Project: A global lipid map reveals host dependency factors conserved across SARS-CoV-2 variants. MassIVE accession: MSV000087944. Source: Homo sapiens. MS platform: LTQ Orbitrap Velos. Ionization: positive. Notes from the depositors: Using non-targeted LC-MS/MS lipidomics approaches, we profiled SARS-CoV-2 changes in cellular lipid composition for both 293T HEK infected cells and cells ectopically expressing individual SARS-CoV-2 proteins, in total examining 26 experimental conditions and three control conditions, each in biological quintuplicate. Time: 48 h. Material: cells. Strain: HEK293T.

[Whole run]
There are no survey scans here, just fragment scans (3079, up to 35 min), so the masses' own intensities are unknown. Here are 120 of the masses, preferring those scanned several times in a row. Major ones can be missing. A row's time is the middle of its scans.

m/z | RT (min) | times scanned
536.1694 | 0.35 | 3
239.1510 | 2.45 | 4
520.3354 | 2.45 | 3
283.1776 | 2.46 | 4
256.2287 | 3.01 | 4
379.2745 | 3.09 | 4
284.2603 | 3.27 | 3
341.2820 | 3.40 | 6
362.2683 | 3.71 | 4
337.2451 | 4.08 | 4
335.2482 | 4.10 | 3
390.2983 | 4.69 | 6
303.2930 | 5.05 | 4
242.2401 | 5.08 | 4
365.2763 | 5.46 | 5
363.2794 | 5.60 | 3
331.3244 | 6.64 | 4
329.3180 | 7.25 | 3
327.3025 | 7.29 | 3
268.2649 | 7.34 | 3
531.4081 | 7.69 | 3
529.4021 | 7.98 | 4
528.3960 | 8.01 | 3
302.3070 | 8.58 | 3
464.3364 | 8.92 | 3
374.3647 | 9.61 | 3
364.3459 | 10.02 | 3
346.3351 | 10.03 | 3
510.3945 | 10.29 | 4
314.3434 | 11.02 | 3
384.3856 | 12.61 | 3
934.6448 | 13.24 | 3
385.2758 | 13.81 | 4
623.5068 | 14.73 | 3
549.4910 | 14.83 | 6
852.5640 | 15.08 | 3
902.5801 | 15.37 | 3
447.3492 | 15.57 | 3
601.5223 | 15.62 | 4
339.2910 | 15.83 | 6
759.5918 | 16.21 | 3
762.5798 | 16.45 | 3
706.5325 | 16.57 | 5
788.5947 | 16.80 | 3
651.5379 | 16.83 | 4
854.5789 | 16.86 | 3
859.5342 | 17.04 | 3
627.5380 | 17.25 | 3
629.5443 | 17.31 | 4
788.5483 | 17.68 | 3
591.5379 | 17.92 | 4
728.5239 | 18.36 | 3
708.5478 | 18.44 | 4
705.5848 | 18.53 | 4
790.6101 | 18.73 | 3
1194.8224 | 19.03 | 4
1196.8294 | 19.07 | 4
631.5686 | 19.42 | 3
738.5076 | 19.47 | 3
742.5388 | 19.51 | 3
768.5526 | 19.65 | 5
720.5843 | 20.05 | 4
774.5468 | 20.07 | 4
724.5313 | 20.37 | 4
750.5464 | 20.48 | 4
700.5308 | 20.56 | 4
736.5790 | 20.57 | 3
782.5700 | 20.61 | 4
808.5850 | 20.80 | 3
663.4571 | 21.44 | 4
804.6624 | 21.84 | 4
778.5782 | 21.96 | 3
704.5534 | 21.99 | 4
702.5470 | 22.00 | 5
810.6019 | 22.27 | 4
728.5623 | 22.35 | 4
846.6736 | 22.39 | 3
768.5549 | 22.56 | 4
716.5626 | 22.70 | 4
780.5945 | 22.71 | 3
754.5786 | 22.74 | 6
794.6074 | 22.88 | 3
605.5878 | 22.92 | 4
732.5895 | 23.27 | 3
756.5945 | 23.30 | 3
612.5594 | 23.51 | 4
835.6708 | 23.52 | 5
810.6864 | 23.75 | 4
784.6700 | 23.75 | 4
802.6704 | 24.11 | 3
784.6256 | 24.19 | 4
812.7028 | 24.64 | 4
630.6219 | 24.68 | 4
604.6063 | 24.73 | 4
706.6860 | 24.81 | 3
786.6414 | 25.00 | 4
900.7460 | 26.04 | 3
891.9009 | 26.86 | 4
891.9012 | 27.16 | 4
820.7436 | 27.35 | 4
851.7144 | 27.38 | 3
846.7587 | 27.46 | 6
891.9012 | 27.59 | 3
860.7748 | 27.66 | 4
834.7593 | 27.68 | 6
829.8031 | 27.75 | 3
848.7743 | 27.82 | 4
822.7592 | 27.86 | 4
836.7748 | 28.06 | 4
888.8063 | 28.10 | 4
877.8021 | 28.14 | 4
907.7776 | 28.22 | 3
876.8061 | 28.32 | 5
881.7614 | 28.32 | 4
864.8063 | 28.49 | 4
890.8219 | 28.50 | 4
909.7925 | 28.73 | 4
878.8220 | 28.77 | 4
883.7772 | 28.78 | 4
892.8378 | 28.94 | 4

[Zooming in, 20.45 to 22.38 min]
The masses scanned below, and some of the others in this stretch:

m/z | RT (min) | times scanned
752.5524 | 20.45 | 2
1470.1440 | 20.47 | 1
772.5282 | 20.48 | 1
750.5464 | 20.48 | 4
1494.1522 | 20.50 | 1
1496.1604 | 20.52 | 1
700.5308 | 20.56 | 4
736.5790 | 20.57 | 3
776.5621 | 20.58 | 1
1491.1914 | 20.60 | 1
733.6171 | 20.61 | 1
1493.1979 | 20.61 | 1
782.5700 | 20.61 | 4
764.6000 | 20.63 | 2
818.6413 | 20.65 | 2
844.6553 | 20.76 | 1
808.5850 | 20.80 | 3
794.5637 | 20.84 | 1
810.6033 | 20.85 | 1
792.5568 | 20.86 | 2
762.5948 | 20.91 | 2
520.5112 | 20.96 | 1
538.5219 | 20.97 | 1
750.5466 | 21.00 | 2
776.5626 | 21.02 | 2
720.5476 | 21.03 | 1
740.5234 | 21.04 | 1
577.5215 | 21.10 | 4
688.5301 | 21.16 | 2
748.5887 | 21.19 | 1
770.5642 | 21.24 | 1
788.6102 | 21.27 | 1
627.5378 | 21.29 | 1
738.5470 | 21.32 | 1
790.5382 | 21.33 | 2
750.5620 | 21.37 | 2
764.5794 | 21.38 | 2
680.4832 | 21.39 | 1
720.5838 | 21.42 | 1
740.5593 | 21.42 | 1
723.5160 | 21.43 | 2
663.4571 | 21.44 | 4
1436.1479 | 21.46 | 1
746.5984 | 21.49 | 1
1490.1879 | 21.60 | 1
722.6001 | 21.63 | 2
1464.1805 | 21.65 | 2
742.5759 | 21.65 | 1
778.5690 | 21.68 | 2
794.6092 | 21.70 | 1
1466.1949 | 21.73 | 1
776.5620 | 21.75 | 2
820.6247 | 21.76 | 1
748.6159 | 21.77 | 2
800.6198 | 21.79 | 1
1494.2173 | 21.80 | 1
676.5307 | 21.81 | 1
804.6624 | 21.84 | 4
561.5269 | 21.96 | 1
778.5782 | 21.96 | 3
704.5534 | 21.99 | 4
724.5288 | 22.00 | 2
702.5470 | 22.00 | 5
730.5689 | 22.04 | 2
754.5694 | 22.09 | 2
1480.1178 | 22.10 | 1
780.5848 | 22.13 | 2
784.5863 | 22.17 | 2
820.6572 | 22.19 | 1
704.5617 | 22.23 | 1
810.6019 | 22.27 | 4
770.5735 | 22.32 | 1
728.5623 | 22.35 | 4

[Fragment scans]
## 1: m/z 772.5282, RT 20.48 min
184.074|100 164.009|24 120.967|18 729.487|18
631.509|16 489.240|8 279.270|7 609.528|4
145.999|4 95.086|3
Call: Mass differences fit C2H8NO4P to 631.509. Tentative composition C43H76NNaO7P+. Confidence 0.76. Class: Glycerophospholipids.

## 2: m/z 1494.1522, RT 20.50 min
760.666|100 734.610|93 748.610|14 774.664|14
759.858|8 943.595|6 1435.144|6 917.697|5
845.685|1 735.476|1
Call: Tentative composition C80H164N2NaO16P2+. Another ion of the same compound would help confirm this. Much of the strong signal is not assigned to this ion.

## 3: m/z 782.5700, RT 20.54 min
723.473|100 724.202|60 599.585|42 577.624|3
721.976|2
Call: Tentative composition C42H82NNaO8P+. A better scan would help confirm this. Much of the strong signal is not assigned to this ion.

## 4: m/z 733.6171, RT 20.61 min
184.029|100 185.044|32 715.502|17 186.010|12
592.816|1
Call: Tentative composition C41H84N2O6P+. What was isolated is the M+2 isotope of that ion. Confidence 0.73.

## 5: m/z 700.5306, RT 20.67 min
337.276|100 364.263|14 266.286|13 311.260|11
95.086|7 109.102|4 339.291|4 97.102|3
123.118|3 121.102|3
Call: Lipid PE O-34:3 (C39H74NO7P, [M+H]+), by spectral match. (ether phosphatidylethanolamine)

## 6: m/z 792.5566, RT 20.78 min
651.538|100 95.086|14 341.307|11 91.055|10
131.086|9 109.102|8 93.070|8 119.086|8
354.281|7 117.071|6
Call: The ion is C45H79NO8P+. Confidence 0.98. Class: Glycerophospholipids.

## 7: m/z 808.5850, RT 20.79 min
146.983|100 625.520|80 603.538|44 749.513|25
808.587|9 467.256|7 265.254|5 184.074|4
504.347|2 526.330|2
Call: Mass differences fit C3H9N to 749.513. C44H84NNaO8P+; most likely C44H84NO8P as [M+Na]+. No structure assigned. Confidence 0.70. Class: Glycerophospholipids.

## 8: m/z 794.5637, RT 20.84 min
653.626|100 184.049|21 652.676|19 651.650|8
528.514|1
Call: Tentative composition C45H79NO8P+. What was isolated is the M+2 isotope of that ion.

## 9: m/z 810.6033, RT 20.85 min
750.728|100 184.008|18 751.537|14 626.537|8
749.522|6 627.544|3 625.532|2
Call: The ion is C46H85NO8P+. A better scan would help confirm this. Much of the strong signal is not assigned to this ion.

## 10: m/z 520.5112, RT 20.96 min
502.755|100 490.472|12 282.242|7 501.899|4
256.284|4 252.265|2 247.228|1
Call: Tentative composition C34H66NO2+. Much of the strong signal is not assigned to this ion.

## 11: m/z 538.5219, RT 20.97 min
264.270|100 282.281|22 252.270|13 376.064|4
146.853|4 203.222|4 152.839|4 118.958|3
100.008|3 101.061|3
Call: Fragments are those of a ceramide. Mass fits Cer 18:1;O2/16:0, C34H67NO3, as [M+H]+. Double-bond positions are not determined.

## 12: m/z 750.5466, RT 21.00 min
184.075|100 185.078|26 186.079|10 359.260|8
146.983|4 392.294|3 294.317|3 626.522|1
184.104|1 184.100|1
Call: Tentative composition C43H77NO7P+. Confidence 0.82. Class: Glycerophospholipids.

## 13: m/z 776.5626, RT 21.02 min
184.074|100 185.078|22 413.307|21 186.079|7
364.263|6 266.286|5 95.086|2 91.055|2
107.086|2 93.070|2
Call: The ion is C45H79NO7P+. Confidence 0.95. Class: Glycerophospholipids.

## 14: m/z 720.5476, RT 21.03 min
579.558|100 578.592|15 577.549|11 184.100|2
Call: Tentative composition C39H77NO8P+. What was isolated is the M+2 isotope of that ion.

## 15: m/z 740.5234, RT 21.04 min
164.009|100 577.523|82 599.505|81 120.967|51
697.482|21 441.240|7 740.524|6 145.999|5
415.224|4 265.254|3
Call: C39H76NNaO8P+; most likely C39H76NO8P as [M+Na]+. No structure assigned. Confidence 0.92. Class: Glycerophospholipids.

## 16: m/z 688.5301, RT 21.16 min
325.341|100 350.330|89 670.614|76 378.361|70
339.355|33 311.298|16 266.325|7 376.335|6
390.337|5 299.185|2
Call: The ion is C38H75NO7P+. A better scan would help confirm this. Much of the strong signal is not assigned to this ion.

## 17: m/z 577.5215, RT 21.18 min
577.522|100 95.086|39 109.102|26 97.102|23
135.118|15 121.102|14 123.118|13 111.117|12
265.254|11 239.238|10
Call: The ion is C37H69O4+. Confidence 1.00. Class: Glycerolipids.

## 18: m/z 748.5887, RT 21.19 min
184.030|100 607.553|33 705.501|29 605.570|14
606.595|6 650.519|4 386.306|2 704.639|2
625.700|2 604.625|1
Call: Likely the lipid PC 33:0 (C41H82NO8P, [M+H]+). Confidence 0.86.

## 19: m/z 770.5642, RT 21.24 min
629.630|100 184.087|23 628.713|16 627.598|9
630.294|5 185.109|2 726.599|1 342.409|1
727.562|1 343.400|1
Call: Tentative composition C43H79NO8P+. What was isolated is the M+2 isotope of that ion.

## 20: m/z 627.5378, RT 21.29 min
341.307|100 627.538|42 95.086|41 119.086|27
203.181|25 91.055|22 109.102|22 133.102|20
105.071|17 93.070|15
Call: The ion is C41H71O4+. Confidence 0.96. Class: Glycerolipids.

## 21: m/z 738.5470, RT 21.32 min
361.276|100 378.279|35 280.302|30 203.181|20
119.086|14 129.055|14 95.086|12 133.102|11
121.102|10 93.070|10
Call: The ion is C42H77NO7P+. Confidence 1.00. Class: Glycerophospholipids.

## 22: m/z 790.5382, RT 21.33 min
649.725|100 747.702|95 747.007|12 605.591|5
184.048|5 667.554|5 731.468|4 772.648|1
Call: Tentative composition C43H78NNaO8P+. A better scan would help confirm this. Much of the strong signal is not assigned to this ion.

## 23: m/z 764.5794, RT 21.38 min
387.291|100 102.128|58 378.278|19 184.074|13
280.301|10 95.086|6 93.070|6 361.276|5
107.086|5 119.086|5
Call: By mass alone: 107.086 C8H11+, 102.128 C6H16N+, 95.086 C7H11+, 93.070 C7H9+. No confident formula. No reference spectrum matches.

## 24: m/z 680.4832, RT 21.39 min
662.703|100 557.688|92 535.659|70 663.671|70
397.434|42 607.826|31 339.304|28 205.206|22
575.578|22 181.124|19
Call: The ion is C42H67NO4P+. Another ion of the same compound would help confirm this. Much of the strong signal is not assigned to this ion.

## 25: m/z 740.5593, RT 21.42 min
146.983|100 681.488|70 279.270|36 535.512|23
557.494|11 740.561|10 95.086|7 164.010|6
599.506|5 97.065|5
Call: C40H80NNaO7P+; most likely C40H80NO7P as [M+Na]+. No structure assigned. Confidence 0.88. Class: Glycerophospholipids.

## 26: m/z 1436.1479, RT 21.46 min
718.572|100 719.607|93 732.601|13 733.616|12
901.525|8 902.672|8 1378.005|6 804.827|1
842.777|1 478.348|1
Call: Elutes with scan 25, and the two masses fit one molecule, C40H80NO7P, as [M+Na]+ there and [2M+H]+ here. The ion is then C80H161N2O14P2+.

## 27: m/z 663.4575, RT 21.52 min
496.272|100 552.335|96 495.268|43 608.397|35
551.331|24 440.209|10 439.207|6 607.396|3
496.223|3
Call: Likely Tris(2,4-di-tert-butylphenyl)phosphate, CC(C)(C)c1ccc(OP(=O)(Oc2ccc(C(C)(C)C)cc2C(C)(C)C)Oc2ccc(C(C)(C)C)cc2C(C)(C)C)c(C(C)(C)C)c1 (C42H63O4P, [M+H]+).

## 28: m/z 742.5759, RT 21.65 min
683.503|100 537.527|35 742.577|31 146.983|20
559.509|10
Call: Mass differences fit C3H9N to 683.503. C40H82NNaO7P+; most likely C40H82NO7P as [M+Na]+. No structure assigned. Confidence 0.95. Class: Glycerophospholipids.

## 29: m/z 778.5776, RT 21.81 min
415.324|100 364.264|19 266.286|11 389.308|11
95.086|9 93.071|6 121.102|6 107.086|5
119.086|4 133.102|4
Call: The ion is C45H81NO7P+. Confidence 0.94. Class: Glycerophospholipids.

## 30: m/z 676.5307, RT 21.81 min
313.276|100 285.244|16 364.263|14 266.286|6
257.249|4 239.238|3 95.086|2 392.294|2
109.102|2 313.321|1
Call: C37H75NO7P+; most likely C37H74NO7P as [M+H]+. No structure assigned. Confidence 0.99. Class: Glycerophospholipids.

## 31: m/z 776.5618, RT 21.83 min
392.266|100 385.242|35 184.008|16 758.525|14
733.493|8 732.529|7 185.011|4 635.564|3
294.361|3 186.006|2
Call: Tentative composition C45H79NO7P+. A better scan would help confirm this.

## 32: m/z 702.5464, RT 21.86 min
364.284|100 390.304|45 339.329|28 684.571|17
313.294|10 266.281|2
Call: The ion is C39H77NO7P+. A better scan would help confirm this. Much of the strong signal is not assigned to this ion.

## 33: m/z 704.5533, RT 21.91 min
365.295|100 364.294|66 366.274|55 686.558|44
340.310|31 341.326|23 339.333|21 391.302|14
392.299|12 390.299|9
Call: Tentative composition C39H77NO7P+. What was isolated is the M+2 isotope of that ion.

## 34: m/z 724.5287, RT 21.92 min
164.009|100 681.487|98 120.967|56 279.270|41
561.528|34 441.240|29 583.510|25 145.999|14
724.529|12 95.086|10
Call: C39H76NNaO7P+; most likely C39H76NO7P as [M+Na]+. No structure assigned. Confidence 0.95. Class: Glycerophospholipids.

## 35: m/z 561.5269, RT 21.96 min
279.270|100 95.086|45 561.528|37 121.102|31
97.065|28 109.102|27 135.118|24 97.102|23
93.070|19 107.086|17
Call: Tentative composition C37H69O3+. Confidence 0.87.

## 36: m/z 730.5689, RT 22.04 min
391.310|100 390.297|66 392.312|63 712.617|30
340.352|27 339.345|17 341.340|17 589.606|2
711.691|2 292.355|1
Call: Tentative composition C41H79NO7P+. What was isolated is the M+2 isotope of that ion.

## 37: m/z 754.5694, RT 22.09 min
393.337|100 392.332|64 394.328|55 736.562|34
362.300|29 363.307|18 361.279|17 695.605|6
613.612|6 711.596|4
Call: Tentative composition C43H79NO7P+. What was isolated is the M+2 isotope of that ion.

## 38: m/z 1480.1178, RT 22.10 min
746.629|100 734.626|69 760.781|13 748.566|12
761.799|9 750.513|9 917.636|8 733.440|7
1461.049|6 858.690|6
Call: Tentative composition C84H157N2O14P2+. Another ion of the same compound would help confirm this. Much of the strong signal is not assigned to this ion.

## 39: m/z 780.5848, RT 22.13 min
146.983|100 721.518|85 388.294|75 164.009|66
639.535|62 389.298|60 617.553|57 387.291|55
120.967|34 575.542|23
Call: No confident formula. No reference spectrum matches.

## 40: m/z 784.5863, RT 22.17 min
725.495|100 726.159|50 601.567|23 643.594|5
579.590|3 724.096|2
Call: Tentative composition C42H84NNaO8P+. A better scan would help confirm this.

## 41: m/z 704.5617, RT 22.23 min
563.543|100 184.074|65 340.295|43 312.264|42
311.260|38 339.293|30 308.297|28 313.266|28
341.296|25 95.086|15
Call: The ion is C39H79NO7P+. Confidence 1.00. Class: Glycerophospholipids.

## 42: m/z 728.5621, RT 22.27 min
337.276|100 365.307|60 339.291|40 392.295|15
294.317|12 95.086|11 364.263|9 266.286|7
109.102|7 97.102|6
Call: C41H79NO7P+; most likely C41H78NO7P as [M+H]+. No structure assigned. Confidence 0.99. Class: Glycerophospholipids.

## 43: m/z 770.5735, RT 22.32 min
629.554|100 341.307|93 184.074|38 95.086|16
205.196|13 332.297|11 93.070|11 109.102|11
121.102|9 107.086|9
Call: The ion is C43H81NO8P+. Confidence 1.00. Class: Glycerophospholipids.

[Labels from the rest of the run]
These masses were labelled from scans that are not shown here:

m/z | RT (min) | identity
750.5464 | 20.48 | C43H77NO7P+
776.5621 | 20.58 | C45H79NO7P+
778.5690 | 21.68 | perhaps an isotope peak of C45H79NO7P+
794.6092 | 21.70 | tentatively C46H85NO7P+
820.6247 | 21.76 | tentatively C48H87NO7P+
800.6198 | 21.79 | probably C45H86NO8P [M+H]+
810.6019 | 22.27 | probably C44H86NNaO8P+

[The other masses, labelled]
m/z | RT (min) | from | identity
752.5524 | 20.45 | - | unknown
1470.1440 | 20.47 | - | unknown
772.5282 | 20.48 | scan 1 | tentatively C43H76NNaO7P+
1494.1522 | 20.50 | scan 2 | tentatively C80H164N2NaO16P2+ (the spectrum may be mixed)
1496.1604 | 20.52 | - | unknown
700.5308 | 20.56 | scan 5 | putatively PE O-34:3, C39H74NO7P [M+H]+
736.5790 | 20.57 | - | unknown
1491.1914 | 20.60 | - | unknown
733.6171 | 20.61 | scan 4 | perhaps an isotope peak of C41H84N2O6P+
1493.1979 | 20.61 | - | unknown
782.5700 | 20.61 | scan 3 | tentatively C42H82NNaO8P+ (the spectrum may be mixed)
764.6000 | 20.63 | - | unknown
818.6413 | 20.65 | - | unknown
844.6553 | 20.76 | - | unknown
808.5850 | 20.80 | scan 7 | probably C44H84NO8P [M+Na]+
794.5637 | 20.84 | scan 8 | perhaps an isotope peak of C45H79NO8P+
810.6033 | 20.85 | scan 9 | probably C46H85NO8P+ (the spectrum may be mixed)
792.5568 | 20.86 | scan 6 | C45H79NO8P+
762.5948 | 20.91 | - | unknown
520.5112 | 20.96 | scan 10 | tentatively C34H66NO2+ (the spectrum may be mixed)
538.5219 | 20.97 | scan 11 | Cer 18:1;O2/16:0, C34H67NO3 [M+H]+
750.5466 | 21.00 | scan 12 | tentatively C43H77NO7P+
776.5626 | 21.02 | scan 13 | C45H79NO7P+
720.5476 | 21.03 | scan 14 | perhaps an isotope peak of C39H77NO8P+
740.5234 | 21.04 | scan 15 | probably C39H76NO8P [M+Na]+
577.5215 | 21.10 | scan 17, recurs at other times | C37H69O4+ (perhaps background, or a peak's tail)
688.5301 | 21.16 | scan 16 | probably C38H75NO7P+ (the spectrum may be mixed)
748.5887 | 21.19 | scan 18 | likely PC 33:0, C41H82NO8P [M+H]+
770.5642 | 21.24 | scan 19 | perhaps an isotope peak of C43H79NO8P+
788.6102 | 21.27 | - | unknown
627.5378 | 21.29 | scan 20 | C41H71O4+
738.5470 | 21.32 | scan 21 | C42H77NO7P+
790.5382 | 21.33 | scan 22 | tentatively C43H78NNaO8P+ (the spectrum may be mixed)
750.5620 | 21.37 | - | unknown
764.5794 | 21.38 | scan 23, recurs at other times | unknown (perhaps background, or a peak's tail)
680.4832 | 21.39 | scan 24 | probably C42H67NO4P+ (the spectrum may be mixed)
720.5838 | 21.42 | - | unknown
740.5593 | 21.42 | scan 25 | probably C40H80NO7P [M+Na]+
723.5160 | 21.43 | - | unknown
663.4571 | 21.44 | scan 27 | likely Tris(2,4-di-tert-butylphenyl)phosphate, C42H63O4P [M+H]+, usually a lab contaminant
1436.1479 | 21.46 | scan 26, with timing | probably [2M+H]+ of the molecule that gives 740.5593 (C40H80NO7P)
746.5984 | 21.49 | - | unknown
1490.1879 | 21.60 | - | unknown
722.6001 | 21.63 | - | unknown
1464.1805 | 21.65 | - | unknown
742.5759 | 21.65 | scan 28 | probably C40H82NO7P [M+Na]+
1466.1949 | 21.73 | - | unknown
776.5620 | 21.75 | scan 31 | tentatively C45H79NO7P+
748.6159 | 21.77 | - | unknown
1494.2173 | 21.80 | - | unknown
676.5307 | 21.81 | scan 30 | probably C37H74NO7P [M+H]+
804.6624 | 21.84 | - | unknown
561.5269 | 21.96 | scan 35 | tentatively C37H69O3+
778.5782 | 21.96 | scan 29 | C45H81NO7P+
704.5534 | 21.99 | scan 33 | perhaps an isotope peak of C39H77NO7P+
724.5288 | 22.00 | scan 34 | probably C39H76NO7P [M+Na]+
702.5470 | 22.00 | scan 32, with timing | probably [M+H]+ of the molecule that gives 724.5288 (C39H76NO7P)
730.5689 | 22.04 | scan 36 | perhaps an isotope peak of C41H79NO7P+
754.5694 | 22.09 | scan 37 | perhaps an isotope peak of C43H79NO7P+
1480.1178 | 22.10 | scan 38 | tentatively C84H157N2O14P2+ (the spectrum may be mixed)
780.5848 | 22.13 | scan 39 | unknown
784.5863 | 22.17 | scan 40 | tentatively C42H84NNaO8P+
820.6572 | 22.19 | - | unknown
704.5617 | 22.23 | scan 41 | C39H79NO7P+
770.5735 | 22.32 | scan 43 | C43H81NO8P+
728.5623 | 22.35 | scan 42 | probably C41H78NO7P [M+H]+

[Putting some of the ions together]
- At 21.42 min, 2 masses probably come from one molecule, C40H80NO7P: 740.5593 [M+Na]+ and 1436.1479 [2M+H]+.
- At 22.00 min, 2 masses probably come from one molecule, C39H76NO7P: 724.5288 [M+Na]+ and 702.5470 [M+H]+.